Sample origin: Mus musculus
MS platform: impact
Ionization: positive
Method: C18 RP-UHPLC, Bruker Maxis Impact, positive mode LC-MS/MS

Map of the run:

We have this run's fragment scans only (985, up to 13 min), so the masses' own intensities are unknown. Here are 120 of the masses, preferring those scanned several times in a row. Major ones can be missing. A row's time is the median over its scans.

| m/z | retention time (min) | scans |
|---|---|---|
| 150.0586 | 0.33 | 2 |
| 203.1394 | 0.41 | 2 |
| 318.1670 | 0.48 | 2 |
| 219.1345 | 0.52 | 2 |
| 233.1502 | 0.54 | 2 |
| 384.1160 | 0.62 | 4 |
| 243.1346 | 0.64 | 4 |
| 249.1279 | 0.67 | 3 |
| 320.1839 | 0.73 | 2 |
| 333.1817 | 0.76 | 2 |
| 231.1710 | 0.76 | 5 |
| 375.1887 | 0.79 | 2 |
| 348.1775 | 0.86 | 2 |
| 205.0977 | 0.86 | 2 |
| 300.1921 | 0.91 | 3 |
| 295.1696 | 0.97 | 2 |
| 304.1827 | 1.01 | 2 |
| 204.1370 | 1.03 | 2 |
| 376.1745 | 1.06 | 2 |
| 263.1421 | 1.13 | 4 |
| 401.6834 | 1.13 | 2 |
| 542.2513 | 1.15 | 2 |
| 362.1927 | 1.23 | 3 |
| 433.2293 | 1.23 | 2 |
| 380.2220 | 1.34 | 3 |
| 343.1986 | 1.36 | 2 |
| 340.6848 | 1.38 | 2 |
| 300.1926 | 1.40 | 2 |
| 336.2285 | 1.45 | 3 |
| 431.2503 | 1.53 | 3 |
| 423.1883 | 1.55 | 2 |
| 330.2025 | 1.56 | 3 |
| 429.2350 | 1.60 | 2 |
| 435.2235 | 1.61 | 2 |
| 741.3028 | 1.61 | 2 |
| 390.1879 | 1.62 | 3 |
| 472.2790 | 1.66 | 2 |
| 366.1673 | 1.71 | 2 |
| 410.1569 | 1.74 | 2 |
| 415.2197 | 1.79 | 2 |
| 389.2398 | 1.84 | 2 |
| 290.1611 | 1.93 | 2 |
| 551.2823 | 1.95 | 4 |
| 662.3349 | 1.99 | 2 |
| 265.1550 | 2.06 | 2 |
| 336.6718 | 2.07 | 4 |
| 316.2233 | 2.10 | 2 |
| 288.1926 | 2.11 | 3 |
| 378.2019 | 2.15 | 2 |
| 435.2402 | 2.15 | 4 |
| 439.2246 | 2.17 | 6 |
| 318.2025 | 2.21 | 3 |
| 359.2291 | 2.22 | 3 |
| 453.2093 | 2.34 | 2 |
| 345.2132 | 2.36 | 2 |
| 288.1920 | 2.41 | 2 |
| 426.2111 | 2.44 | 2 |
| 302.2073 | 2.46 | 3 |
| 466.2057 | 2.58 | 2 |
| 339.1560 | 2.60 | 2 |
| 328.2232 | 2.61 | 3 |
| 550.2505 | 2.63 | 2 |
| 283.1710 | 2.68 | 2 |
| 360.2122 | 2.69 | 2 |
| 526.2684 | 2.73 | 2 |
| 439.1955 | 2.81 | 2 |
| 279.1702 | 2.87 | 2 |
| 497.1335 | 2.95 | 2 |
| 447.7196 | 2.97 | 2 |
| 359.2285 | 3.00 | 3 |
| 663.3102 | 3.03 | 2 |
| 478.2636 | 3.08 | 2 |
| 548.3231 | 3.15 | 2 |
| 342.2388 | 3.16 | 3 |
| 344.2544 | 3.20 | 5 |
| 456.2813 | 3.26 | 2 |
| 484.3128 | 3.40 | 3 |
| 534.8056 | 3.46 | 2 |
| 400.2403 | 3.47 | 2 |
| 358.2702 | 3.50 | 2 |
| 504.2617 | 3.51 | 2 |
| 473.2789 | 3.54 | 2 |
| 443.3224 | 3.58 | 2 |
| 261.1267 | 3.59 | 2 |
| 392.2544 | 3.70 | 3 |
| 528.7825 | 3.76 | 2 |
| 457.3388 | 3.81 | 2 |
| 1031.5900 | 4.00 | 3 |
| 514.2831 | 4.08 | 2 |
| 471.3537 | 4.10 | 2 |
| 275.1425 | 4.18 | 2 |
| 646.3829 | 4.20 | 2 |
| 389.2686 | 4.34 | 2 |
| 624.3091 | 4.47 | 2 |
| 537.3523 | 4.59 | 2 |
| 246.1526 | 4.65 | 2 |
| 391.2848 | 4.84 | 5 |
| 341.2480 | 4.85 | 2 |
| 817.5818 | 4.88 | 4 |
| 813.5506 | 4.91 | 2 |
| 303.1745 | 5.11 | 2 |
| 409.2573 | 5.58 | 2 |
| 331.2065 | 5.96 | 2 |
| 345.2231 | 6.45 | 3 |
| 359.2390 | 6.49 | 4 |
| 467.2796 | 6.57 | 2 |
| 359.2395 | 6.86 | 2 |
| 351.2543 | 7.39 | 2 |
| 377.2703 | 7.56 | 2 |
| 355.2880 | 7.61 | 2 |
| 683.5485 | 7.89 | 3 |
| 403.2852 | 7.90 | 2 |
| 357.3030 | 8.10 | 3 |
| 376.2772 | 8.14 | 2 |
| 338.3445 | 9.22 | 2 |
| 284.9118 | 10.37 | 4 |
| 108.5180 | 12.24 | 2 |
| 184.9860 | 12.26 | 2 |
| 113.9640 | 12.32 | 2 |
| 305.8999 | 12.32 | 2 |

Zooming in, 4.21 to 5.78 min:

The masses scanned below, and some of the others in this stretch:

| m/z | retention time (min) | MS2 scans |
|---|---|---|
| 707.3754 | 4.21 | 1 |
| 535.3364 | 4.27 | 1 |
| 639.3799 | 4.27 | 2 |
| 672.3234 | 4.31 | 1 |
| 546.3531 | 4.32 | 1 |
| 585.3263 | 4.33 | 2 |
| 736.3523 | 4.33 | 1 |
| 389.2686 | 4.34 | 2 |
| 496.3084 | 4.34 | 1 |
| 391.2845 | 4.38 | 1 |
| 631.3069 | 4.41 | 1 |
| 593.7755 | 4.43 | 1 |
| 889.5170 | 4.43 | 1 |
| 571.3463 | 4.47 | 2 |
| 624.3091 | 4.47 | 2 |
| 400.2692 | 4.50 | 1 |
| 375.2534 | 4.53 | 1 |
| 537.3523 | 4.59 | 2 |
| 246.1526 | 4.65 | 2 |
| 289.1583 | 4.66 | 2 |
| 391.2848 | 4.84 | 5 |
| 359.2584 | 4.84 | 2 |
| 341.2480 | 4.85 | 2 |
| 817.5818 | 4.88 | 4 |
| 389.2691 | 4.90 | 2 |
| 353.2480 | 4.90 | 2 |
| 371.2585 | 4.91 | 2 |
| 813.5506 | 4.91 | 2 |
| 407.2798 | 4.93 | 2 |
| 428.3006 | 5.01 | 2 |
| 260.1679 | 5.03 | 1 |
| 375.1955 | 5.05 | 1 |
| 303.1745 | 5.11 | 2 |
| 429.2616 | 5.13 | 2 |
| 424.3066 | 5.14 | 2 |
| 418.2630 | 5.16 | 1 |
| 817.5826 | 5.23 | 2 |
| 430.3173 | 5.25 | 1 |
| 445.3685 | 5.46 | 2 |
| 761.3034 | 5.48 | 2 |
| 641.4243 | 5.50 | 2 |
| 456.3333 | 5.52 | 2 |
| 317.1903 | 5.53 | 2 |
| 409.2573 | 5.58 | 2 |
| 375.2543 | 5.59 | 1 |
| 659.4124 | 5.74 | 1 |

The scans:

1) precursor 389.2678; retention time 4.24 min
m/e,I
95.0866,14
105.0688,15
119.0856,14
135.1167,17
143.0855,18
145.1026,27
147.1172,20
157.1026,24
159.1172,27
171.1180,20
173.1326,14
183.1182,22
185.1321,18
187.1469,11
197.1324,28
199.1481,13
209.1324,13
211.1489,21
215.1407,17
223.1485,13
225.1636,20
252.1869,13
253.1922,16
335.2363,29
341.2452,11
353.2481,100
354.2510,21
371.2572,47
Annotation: Ion formula C24H37O4+; adduct and structure open. (p = 1.00). Likely class: Steroids and steroid derivatives.
Annotated peaks:
- m/z 95.0866 C7H11+
- m/z 105.0688 C8H9+
- m/z 119.0856 C9H11+
- m/z 135.1167 C10H15+
- m/z 143.0855 C11H11+
- m/z 145.1026 C11H13+
- m/z 147.1172 C11H15+
- m/z 157.1026 C12H13+
- m/z 159.1172 C12H15+
- m/z 171.1180 C13H15+
- m/z 173.1326 C13H17+
- m/z 183.1182 C14H15+
- m/z 185.1321 C14H17+
- m/z 187.1469 C14H19+
- m/z 197.1324 C15H17+
- m/z 199.1481 C15H19+
- m/z 209.1324 C16H17+
- m/z 211.1489 C16H19+
- m/z 225.1636 C17H21+
- m/z 335.2363 C24H31O+ (loss of 3 H2O)
- m/z 341.2452 C23H33O2+ (loss of CH4O2)
- m/z 353.2481 C24H33O2+ (loss of 2 H2O)
- m/z 371.2572 C24H35O3+ (loss of H2O)

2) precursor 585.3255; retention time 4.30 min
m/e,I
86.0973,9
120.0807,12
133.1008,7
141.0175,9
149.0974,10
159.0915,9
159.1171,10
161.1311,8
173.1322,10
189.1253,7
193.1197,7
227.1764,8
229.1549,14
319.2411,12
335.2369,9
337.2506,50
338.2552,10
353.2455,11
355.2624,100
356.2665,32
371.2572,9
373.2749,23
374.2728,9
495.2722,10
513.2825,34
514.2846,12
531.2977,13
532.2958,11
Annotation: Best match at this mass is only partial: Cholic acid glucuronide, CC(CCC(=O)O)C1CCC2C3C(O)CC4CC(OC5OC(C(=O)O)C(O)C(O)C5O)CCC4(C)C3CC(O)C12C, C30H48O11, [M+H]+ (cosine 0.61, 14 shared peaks). Precursor loses 3 H2O to 531.2977. Small ions: 86.0973 C5H12N+.

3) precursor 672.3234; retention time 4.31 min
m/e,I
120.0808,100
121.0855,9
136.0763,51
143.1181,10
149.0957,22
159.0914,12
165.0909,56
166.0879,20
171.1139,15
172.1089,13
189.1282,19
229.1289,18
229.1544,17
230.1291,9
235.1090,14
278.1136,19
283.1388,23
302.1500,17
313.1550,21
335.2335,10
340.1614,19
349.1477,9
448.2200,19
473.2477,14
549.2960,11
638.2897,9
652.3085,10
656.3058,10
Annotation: No annotation.

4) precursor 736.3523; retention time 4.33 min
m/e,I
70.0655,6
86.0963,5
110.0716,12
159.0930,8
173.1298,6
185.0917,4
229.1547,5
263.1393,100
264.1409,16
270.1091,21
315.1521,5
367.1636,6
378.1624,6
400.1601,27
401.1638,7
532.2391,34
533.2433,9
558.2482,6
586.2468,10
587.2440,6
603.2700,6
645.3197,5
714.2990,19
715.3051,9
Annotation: Small ions: 86.0963 C5H12N+, 70.0655 C4H8N+.

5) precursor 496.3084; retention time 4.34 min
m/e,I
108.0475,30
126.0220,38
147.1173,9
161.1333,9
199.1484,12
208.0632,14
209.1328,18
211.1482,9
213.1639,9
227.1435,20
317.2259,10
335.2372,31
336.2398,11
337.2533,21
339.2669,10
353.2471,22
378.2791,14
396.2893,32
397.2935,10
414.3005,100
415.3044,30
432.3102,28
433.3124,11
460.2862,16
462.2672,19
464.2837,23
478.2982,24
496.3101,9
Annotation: Ranked ion formulas (unconfirmed): C27H46NO5S+, score 0.60. Under C27H46NO5S+: fragment formulas: 478.2982 C27H44NO4S+, 464.2837 C26H42NO4S+, 462.2672 C26H40NO4S+, 460.2862 C27H42NO3S+, 353.2471 C24H33O2+, 339.2669 C24H35O+, 317.2259 C24H29+, 227.1435 C16H19O+, 213.1639 C16H21+, 211.1482 C16H19+, 209.1328 C16H17+, 199.1484 C15H19+, 161.1333 C12H17+, 147.1173 C11H15+, 126.0220 C2H8NO3S+, 108.0475 C3H10NOS+. Precursor loses H2O to 478.2982, CH4O to 464.2837, 2 H2O to 460.2862.

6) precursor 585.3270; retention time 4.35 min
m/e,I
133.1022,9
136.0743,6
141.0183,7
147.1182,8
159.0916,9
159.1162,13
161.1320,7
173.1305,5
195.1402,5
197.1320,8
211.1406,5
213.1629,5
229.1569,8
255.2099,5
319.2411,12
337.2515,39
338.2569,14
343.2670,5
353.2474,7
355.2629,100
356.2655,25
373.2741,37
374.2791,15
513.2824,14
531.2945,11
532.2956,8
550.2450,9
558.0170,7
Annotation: Ion formula C30H49O11+; adduct and structure open. (p = 0.95). Likely class: Steroids and steroid derivatives.
Annotated peaks:
- m/z 133.1022 C10H13+
- m/z 141.0183 C6H5O4+
- m/z 147.1182 C11H15+
- m/z 159.1162 C12H15+
- m/z 161.1320 C12H17+
- m/z 195.1402 C12H19O2+
- m/z 197.1320 C15H17+
- m/z 213.1629 C16H21+
- m/z 229.1569 C16H21O+
- m/z 255.2099 C19H27+
- m/z 319.2411 C24H31+
- m/z 343.2670 C23H35O2+
- m/z 355.2629 C24H35O2+
- m/z 373.2741 C24H37O3+
- m/z 513.2824 C30H41O7+
- m/z 531.2945 C30H43O8+ (loss of 3 H2O)
Structure candidates for C30H48O11 [M+H]+, most likely first:
- hyocholoyl-24-O-(beta-glucuronate), CC(CCC(=O)OC1OC(C(=O)O)C(O)C(O)C1O)C1CCC2C3C(O)C(O)C4CC(O)CCC4(C)C3CCC12C: 0.08
- choloyl-24-O-(beta-glucuronate), CC(CCC(=O)OC1OC(C(=O)O)C(O)C(O)C1O)C1CCC2C3C(O)CC4CC(O)CCC4(C)C3CC(O)C12C: 0.07
- Cholic acid glucuronide, CC(CCC(=O)O)C1CCC2C3C(O)CC4CC(OC5OC(C(=O)O)C(O)C(O)C5O)CCC4(C)C3CC(O)C12C: 0.04
- something else: 0.81

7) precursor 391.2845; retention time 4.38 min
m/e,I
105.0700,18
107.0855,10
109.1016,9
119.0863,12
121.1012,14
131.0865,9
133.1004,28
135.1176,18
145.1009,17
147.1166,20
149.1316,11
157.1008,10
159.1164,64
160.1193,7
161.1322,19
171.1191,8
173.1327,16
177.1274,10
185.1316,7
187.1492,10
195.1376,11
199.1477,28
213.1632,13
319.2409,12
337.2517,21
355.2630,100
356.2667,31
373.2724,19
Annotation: Ion formula probably C24H39O4+. (p = 0.80).
Annotated peaks:
- m/z 105.0700 C8H9+
- m/z 107.0855 C8H11+
- m/z 109.1016 C8H13+
- m/z 119.0863 C9H11+
- m/z 121.1012 C9H13+
- m/z 131.0865 C10H11+
- m/z 133.1004 C10H13+
- m/z 135.1176 C10H15+
- m/z 145.1009 C11H13+
- m/z 147.1166 C11H15+
- m/z 149.1316 C11H17+
- m/z 157.1008 C12H13+
- m/z 159.1164 C12H15+
- m/z 161.1322 C12H17+
- m/z 171.1191 C13H15+
- m/z 173.1327 C13H17+
- m/z 177.1274 C12H17O+
- m/z 185.1316 C14H17+
- m/z 187.1492 C14H19+
- m/z 195.1376 C12H19O2+
- m/z 199.1477 C15H19+
- m/z 213.1632 C16H21+
- m/z 319.2409 C24H31+
- m/z 337.2517 C24H33O+ (loss of 3 H2O)
- m/z 355.2630 C24H35O2+ (loss of 2 H2O)
- m/z 373.2724 C24H37O3+ (loss of H2O)

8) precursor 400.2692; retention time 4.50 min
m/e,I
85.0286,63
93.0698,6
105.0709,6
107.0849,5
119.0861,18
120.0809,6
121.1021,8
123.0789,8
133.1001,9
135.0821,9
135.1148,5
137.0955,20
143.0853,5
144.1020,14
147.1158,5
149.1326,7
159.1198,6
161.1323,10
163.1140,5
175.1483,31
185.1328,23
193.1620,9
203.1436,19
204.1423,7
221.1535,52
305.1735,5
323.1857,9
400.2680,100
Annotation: Level 3: CAR 14:2;O2 | C21H37NO6 | [M+H]+.
Annotated peaks:
- m/z 85.0286 C4H5O2+
- m/z 93.0698 C7H9+
- m/z 105.0709 C8H9+
- m/z 107.0849 C8H11+
- m/z 119.0861 C9H11+
- m/z 121.1021 C9H13+
- m/z 123.0789 C8H11O+
- m/z 133.1001 C10H13+
- m/z 135.0821 C9H11O+
- m/z 137.0955 C9H13O+
- m/z 143.0853 C11H11+
- m/z 144.1020 C7H14NO2+
- m/z 147.1158 C11H15+
- m/z 149.1326 C11H17+
- m/z 161.1323 C12H17+
- m/z 175.1483 C13H19+
- m/z 185.1328 C14H17+
- m/z 203.1436 C14H19O+
- m/z 221.1535 C14H21O2+
- m/z 305.1735 C18H25O4+
- m/z 323.1857 C18H27O5+
- m/z 400.2680 precursor

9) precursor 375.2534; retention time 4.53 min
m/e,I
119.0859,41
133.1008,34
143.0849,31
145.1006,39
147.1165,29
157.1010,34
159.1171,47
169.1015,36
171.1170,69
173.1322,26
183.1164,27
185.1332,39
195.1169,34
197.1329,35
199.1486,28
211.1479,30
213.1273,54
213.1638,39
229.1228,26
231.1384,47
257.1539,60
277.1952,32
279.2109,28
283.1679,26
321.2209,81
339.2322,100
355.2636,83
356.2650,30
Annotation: Ion formula C23H35O4+; adduct and structure open. (p = 0.98). Likely class: Steroids and steroid derivatives.
Annotated peaks:
- m/z 119.0859 C9H11+
- m/z 133.1008 C10H13+
- m/z 143.0849 C11H11+
- m/z 145.1006 C11H13+
- m/z 147.1165 C11H15+
- m/z 157.1010 C12H13+
- m/z 159.1171 C12H15+
- m/z 169.1015 C13H13+
- m/z 171.1170 C13H15+
- m/z 173.1322 C13H17+
- m/z 183.1164 C14H15+
- m/z 185.1332 C14H17+
- m/z 195.1169 C15H15+
- m/z 197.1329 C15H17+
- m/z 199.1486 C15H19+
- m/z 211.1479 C16H19+
- m/z 213.1273 C15H17O+
- m/z 213.1638 C16H21+
- m/z 229.1228 C15H17O2+
- m/z 231.1384 C15H19O2+
- m/z 257.1539 C17H21O2+
- m/z 277.1952 C21H25+
- m/z 279.2109 C21H27+
- m/z 321.2209 C23H29O+ (loss of 3 H2O)
- m/z 339.2322 C23H31O2+ (loss of 2 H2O)
Structure candidates for C23H36O5 [M+H-H2O]+, most likely first:
- CC(CC(=O)O)C1CCC2C3C(O)CC4CC(=O)CCC4(C)C3CC(O)C12C: 0.23
- CC(CCC(=O)O)C1CCC2C3C(O)CC4CC(O)CCC4(C)C3CC3OC312: 0.13
- something else: 0.64

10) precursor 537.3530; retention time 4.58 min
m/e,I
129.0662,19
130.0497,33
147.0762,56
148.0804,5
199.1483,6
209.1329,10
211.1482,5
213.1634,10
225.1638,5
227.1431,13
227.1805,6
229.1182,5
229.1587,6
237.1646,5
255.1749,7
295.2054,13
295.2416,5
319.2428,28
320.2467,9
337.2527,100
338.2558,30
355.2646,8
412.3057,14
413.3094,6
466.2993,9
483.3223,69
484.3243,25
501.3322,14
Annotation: Level 2: Gln-CA | C29H48N2O7 | [M+H]+ | CC(CCC(=O)NC(CCC(N)=O)C(=O)O)C1CCC2C3C(O)CC4CC(O)CCC4(C)C3CC(O)C12C.
Annotated peaks:
- m/z 129.0662 C5H9N2O2+
- m/z 130.0497 C5H8NO3+ from *C(CCC(N)=O)C(=O)O
- m/z 147.0762 C5H11N2O3+ from *NC(CCC(N)=O)C(=O)O
- m/z 199.1483 C15H19+
- m/z 209.1329 C16H17+
- m/z 211.1482 C16H19+
- m/z 213.1634 C16H21+
- m/z 225.1638 C17H21+
- m/z 227.1431 C16H19O+
- m/z 227.1805 C17H23+
- m/z 229.1182 C10H17N2O4+ from *C(C)CCC(=O)NC(CCC(N)=O)C(=O)O
- m/z 229.1587 C16H21O+
- m/z 237.1646 C18H21+
- m/z 255.1749 C18H23O+
- m/z 337.2527 C19H33N2O3+
- m/z 355.2646 C24H35O2+
- m/z 466.2993 C29H40NO4+
- m/z 483.3223 C29H43N2O4+ (loss of 3 H2O)
- m/z 501.3322 C29H45N2O5+ (loss of 2 H2O)

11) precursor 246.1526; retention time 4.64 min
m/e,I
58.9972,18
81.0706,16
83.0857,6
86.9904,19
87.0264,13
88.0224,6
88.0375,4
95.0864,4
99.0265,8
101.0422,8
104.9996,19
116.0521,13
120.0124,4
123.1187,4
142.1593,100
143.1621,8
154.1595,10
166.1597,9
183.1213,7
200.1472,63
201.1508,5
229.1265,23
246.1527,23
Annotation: Ion formula C12H24NO2S+; adduct and structure open. (p = 1.00). Likely class: Carboxylic acids and derivatives.
Annotated peaks:
- m/z 81.0706 C6H9+
- m/z 83.0857 C6H11+
- m/z 86.9904 C3H3OS+
- m/z 87.0264 C4H7S+
- m/z 88.0224 C3H6NS+
- m/z 88.0375 C3H6NO2+
- m/z 95.0864 C7H11+
- m/z 99.0265 C5H7S+
- m/z 101.0422 C5H9S+
- m/z 104.9996 C3H5O2S+
- m/z 116.0521 C5H10NS+
- m/z 120.0124 C3H6NO2S+
- m/z 123.1187 C9H15+
- m/z 142.1593 C9H20N+
- m/z 154.1595 C10H20N+ (loss of C2H4O2S)
- m/z 166.1597 C11H20N+ (loss of CH4O2S)
- m/z 183.1213 C11H19S+ (loss of CH5NO2)
- m/z 200.1472 C11H22NS+ (loss of CH2O2)
- m/z 229.1265 C12H21O2S+ (loss of NH3)
- m/z 246.1527 precursor

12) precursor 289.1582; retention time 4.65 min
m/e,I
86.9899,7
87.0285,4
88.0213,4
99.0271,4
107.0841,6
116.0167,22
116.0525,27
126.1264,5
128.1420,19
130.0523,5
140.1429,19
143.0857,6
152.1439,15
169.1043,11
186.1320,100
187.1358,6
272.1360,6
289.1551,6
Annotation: Likely formula C13H24N2O3S ([M+H]+, ion C13H25N2O3S+). (p = 0.92). Likely class: Carboxylic acids and derivatives.
Annotated peaks:
- m/z 86.9899 C3H3OS+
- m/z 88.0213 C3H6NS+
- m/z 99.0271 C5H7S+
- m/z 107.0841 C8H11+
- m/z 116.0167 C4H6NOS+
- m/z 116.0525 C5H10NS+
- m/z 126.1264 C8H16N+
- m/z 128.1420 C8H18N+
- m/z 140.1429 C9H18N+
- m/z 143.0857 C11H11+
- m/z 152.1439 C10H18N+
- m/z 169.1043 C10H17S+
- m/z 186.1320 C10H20NS+
- m/z 289.1551 precursor
Structure candidates for C13H24N2O3S [M+H]+, most likely first:
- 2-[(2-heptyl-1,3-thiazolidine-4-carbonyl)amino]acetic acid, CCCCCCCC1NC(C(=O)NCC(=O)O)CS1: 0.44
- CCCCCC=CCNC(CS)C(=O)NCC(=O)O (in silico): 0.08
- something else: 0.48

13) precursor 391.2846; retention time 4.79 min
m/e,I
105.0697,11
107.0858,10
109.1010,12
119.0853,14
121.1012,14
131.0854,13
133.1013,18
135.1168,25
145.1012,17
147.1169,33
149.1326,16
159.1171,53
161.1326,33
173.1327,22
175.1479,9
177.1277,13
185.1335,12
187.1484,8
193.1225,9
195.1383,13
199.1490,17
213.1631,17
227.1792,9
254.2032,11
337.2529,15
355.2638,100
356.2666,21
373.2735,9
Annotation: Likely formula C24H38O4 ([M+H]+, ion C24H39O4+). (p = 0.81). Likely class: Steroids and steroid derivatives.
Annotated peaks:
- m/z 105.0697 C8H9+
- m/z 107.0858 C8H11+
- m/z 109.1010 C8H13+
- m/z 119.0853 C9H11+
- m/z 121.1012 C9H13+
- m/z 131.0854 C10H11+
- m/z 133.1013 C10H13+
- m/z 135.1168 C10H15+
- m/z 145.1012 C11H13+
- m/z 147.1169 C11H15+
- m/z 149.1326 C11H17+
- m/z 159.1171 C12H15+
- m/z 161.1326 C12H17+
- m/z 173.1327 C13H17+
- m/z 175.1479 C13H19+
- m/z 177.1277 C12H17O+
- m/z 185.1335 C14H17+
- m/z 187.1484 C14H19+
- m/z 193.1225 C12H17O2+
- m/z 195.1383 C12H19O2+
- m/z 199.1490 C15H19+
- m/z 213.1631 C16H21+
- m/z 227.1792 C17H23+
- m/z 337.2529 C24H33O+ (loss of 3 H2O)
- m/z 355.2638 C24H35O2+ (loss of 2 H2O)
- m/z 373.2735 C24H37O3+ (loss of H2O)
Structure candidates, most likely first:
- CC(CCC(=O)O)C1CCC2C3CC(=O)C4CC(O)CCC4(C)C3CCC12C as [M+H]+: 0.16
- 3beta,7beta-Dihydroxychol-5-en-24-oic Acid, CC(CCC(=O)O)C1CCC2C3C(O)C=C4CC(O)CCC4(C)C3CCC12C as [M+H]+: 0.06
- Muricholic acid, CC(CCC(=O)O)C1CCC2C3C(O)C(O)C4CC(O)CCC4(C)C3CCC12C as [M+H-H2O]+: 0.04
- 12alpha-hydroxy-3-oxo-5beta-cholan-24-oate, CC(CCC(=O)O)C1CCC2C3CCC4CC(=O)CCC4(C)C3CC(O)C12C as [M+H]+: 0.04
- something else: 0.70

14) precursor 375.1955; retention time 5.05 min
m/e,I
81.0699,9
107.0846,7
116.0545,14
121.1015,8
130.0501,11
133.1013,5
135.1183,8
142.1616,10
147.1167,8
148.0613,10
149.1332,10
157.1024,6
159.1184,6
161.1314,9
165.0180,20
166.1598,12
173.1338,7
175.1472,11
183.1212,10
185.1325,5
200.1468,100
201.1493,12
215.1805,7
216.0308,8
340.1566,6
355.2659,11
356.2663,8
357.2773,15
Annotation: Ranked ion formulas (unconfirmed): C17H31N2O5S+, score 0.10. Small ions: 149.1332 C11H17+, 135.1183 C10H15+.

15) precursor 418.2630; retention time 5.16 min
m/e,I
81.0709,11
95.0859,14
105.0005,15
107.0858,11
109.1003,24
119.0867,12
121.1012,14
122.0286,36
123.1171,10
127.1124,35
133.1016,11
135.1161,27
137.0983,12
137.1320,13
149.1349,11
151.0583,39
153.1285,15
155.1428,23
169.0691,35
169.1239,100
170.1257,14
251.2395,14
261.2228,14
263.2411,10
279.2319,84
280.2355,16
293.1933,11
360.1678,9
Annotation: Ranked ion formulas (unconfirmed): C21H40NO5S+, score 0.48. Small ions: 81.0709 C6H9+.

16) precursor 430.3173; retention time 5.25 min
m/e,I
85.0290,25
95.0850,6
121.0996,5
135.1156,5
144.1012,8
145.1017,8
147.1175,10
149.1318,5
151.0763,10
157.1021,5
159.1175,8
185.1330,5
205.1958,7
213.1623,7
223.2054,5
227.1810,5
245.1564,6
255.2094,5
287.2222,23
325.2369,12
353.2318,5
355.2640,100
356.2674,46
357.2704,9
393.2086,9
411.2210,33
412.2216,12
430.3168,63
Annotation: Ion formula probably C23H44NO6+. Much of the strong signal is not assigned to this ion.

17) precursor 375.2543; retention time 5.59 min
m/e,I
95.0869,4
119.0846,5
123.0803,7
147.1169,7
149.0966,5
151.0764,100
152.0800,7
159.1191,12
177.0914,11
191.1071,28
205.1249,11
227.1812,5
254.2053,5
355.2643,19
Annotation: [M+H]+ of C23H34O4; a weak lead is CC(=CCCC1(C)CCc2cc(O)c(C)c(C)c2O1)CCCC(C)C(=O)O or something close to it. (p = 0.52).
Annotated peaks:
- m/z 95.0869 C7H11+
- m/z 119.0846 C9H11+
- m/z 123.0803 C8H11O+
- m/z 147.1169 C11H15+
- m/z 149.0966 C10H13O+
- m/z 151.0764 C9H11O2+
- m/z 177.0914 C11H13O2+
- m/z 191.1071 C12H15O2+
- m/z 205.1249 C13H17O2+
- m/z 227.1812 C17H23+
Structure candidates for C23H34O4 [M+H]+, most likely first:
- CC(=CCCC1(C)CCc2cc(O)c(C)c(C)c2O1)CCCC(C)C(=O)O: 0.34
- something else: 0.66

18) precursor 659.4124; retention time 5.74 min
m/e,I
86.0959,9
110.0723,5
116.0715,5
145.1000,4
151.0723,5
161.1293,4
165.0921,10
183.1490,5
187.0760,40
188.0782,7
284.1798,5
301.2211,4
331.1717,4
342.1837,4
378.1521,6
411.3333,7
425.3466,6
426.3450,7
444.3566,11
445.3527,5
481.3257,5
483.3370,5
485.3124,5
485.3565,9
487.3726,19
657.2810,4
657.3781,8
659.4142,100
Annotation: Small ions: 116.0715 C5H10NO2+, 86.0959 C5H12N+. Often a marker: 86.0959 (leucine or isoleucine immonium); isomers are possible.

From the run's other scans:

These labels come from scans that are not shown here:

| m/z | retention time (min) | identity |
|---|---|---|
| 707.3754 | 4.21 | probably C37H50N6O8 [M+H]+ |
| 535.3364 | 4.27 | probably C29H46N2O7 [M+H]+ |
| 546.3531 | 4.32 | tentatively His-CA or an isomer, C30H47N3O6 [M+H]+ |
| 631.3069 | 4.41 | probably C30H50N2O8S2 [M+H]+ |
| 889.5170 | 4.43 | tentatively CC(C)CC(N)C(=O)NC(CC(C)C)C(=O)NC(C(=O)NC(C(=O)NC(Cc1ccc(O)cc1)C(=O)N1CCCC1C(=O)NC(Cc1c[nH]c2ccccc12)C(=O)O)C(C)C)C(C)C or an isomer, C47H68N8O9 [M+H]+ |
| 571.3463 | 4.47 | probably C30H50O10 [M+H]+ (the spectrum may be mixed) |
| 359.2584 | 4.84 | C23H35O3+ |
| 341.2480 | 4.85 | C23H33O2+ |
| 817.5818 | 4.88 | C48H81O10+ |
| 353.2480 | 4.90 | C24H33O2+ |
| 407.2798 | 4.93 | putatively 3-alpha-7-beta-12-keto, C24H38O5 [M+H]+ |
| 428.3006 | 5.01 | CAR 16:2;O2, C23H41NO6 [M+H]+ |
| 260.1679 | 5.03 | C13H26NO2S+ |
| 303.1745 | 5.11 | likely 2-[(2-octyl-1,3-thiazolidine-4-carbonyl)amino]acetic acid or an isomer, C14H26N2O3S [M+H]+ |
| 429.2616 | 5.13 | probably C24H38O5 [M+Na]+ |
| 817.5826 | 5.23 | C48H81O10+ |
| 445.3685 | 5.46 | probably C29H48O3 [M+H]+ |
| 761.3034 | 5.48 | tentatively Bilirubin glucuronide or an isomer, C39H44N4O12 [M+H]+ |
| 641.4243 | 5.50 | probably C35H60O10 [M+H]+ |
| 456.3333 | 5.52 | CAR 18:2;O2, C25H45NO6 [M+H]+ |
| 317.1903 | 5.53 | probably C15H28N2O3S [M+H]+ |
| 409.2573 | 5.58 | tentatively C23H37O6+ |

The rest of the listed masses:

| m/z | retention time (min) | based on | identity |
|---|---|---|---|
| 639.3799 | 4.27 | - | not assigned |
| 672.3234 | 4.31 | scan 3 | not assigned |
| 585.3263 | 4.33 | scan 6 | C30H49O11+ |
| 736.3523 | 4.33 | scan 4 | not assigned |
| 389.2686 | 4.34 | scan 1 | C24H37O4+ |
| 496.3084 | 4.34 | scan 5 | not assigned |
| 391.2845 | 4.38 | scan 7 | tentatively C24H39O4+ |
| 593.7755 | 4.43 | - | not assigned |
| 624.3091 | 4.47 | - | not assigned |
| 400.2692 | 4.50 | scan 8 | CAR 14:2;O2, C21H37NO6 [M+H]+ |
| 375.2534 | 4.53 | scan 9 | C23H35O4+ |
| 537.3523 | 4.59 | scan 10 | putatively Gln-CA, C29H48N2O7 [M+H]+ |
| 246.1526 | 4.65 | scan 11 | C12H24NO2S+ |
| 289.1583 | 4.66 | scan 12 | probably C13H24N2O3S [M+H]+ |
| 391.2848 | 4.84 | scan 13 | probably C24H38O4 [M+H]+ |
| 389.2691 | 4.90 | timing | probably [M+H-H2O]+ of the molecule that gives 407.2798 (putatively 3-alpha-7-beta-12-keto) |
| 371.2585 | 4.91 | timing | probably [M+H-2H2O]+ of the molecule that gives 407.2798 (putatively 3-alpha-7-beta-12-keto) |
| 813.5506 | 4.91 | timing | probably [2M+H]+ of the molecule that gives 407.2798 (putatively 3-alpha-7-beta-12-keto) |
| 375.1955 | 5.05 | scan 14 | not assigned |
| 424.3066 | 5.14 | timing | probably [M+NH4]+ of the molecule that gives 429.2616 (C24H38O5) |
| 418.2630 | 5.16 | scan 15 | not assigned |
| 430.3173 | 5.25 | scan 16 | tentatively C23H44NO6+ (the spectrum may be mixed) |
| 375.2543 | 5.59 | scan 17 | tentatively CC(=CCCC1(C)CCc2cc(O)c(C)c(C)c2O1)CCCC(C)C(=O)O or an isomer, C23H34O4 [M+H]+ |
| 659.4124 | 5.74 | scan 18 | not assigned |

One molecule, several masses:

- At 4.93 min, 4 masses probably come from one molecule, putatively 3-alpha-7-beta-12-keto (C24H38O5): 407.2798 [M+H]+, 389.2691 [M+H-H2O]+, 371.2585 [M+H-2H2O]+ and 813.5506 [2M+H]+.
- At 5.13 min, 2 masses probably come from one molecule, C24H38O5: 429.2616 [M+Na]+ and 424.3066 [M+NH4]+.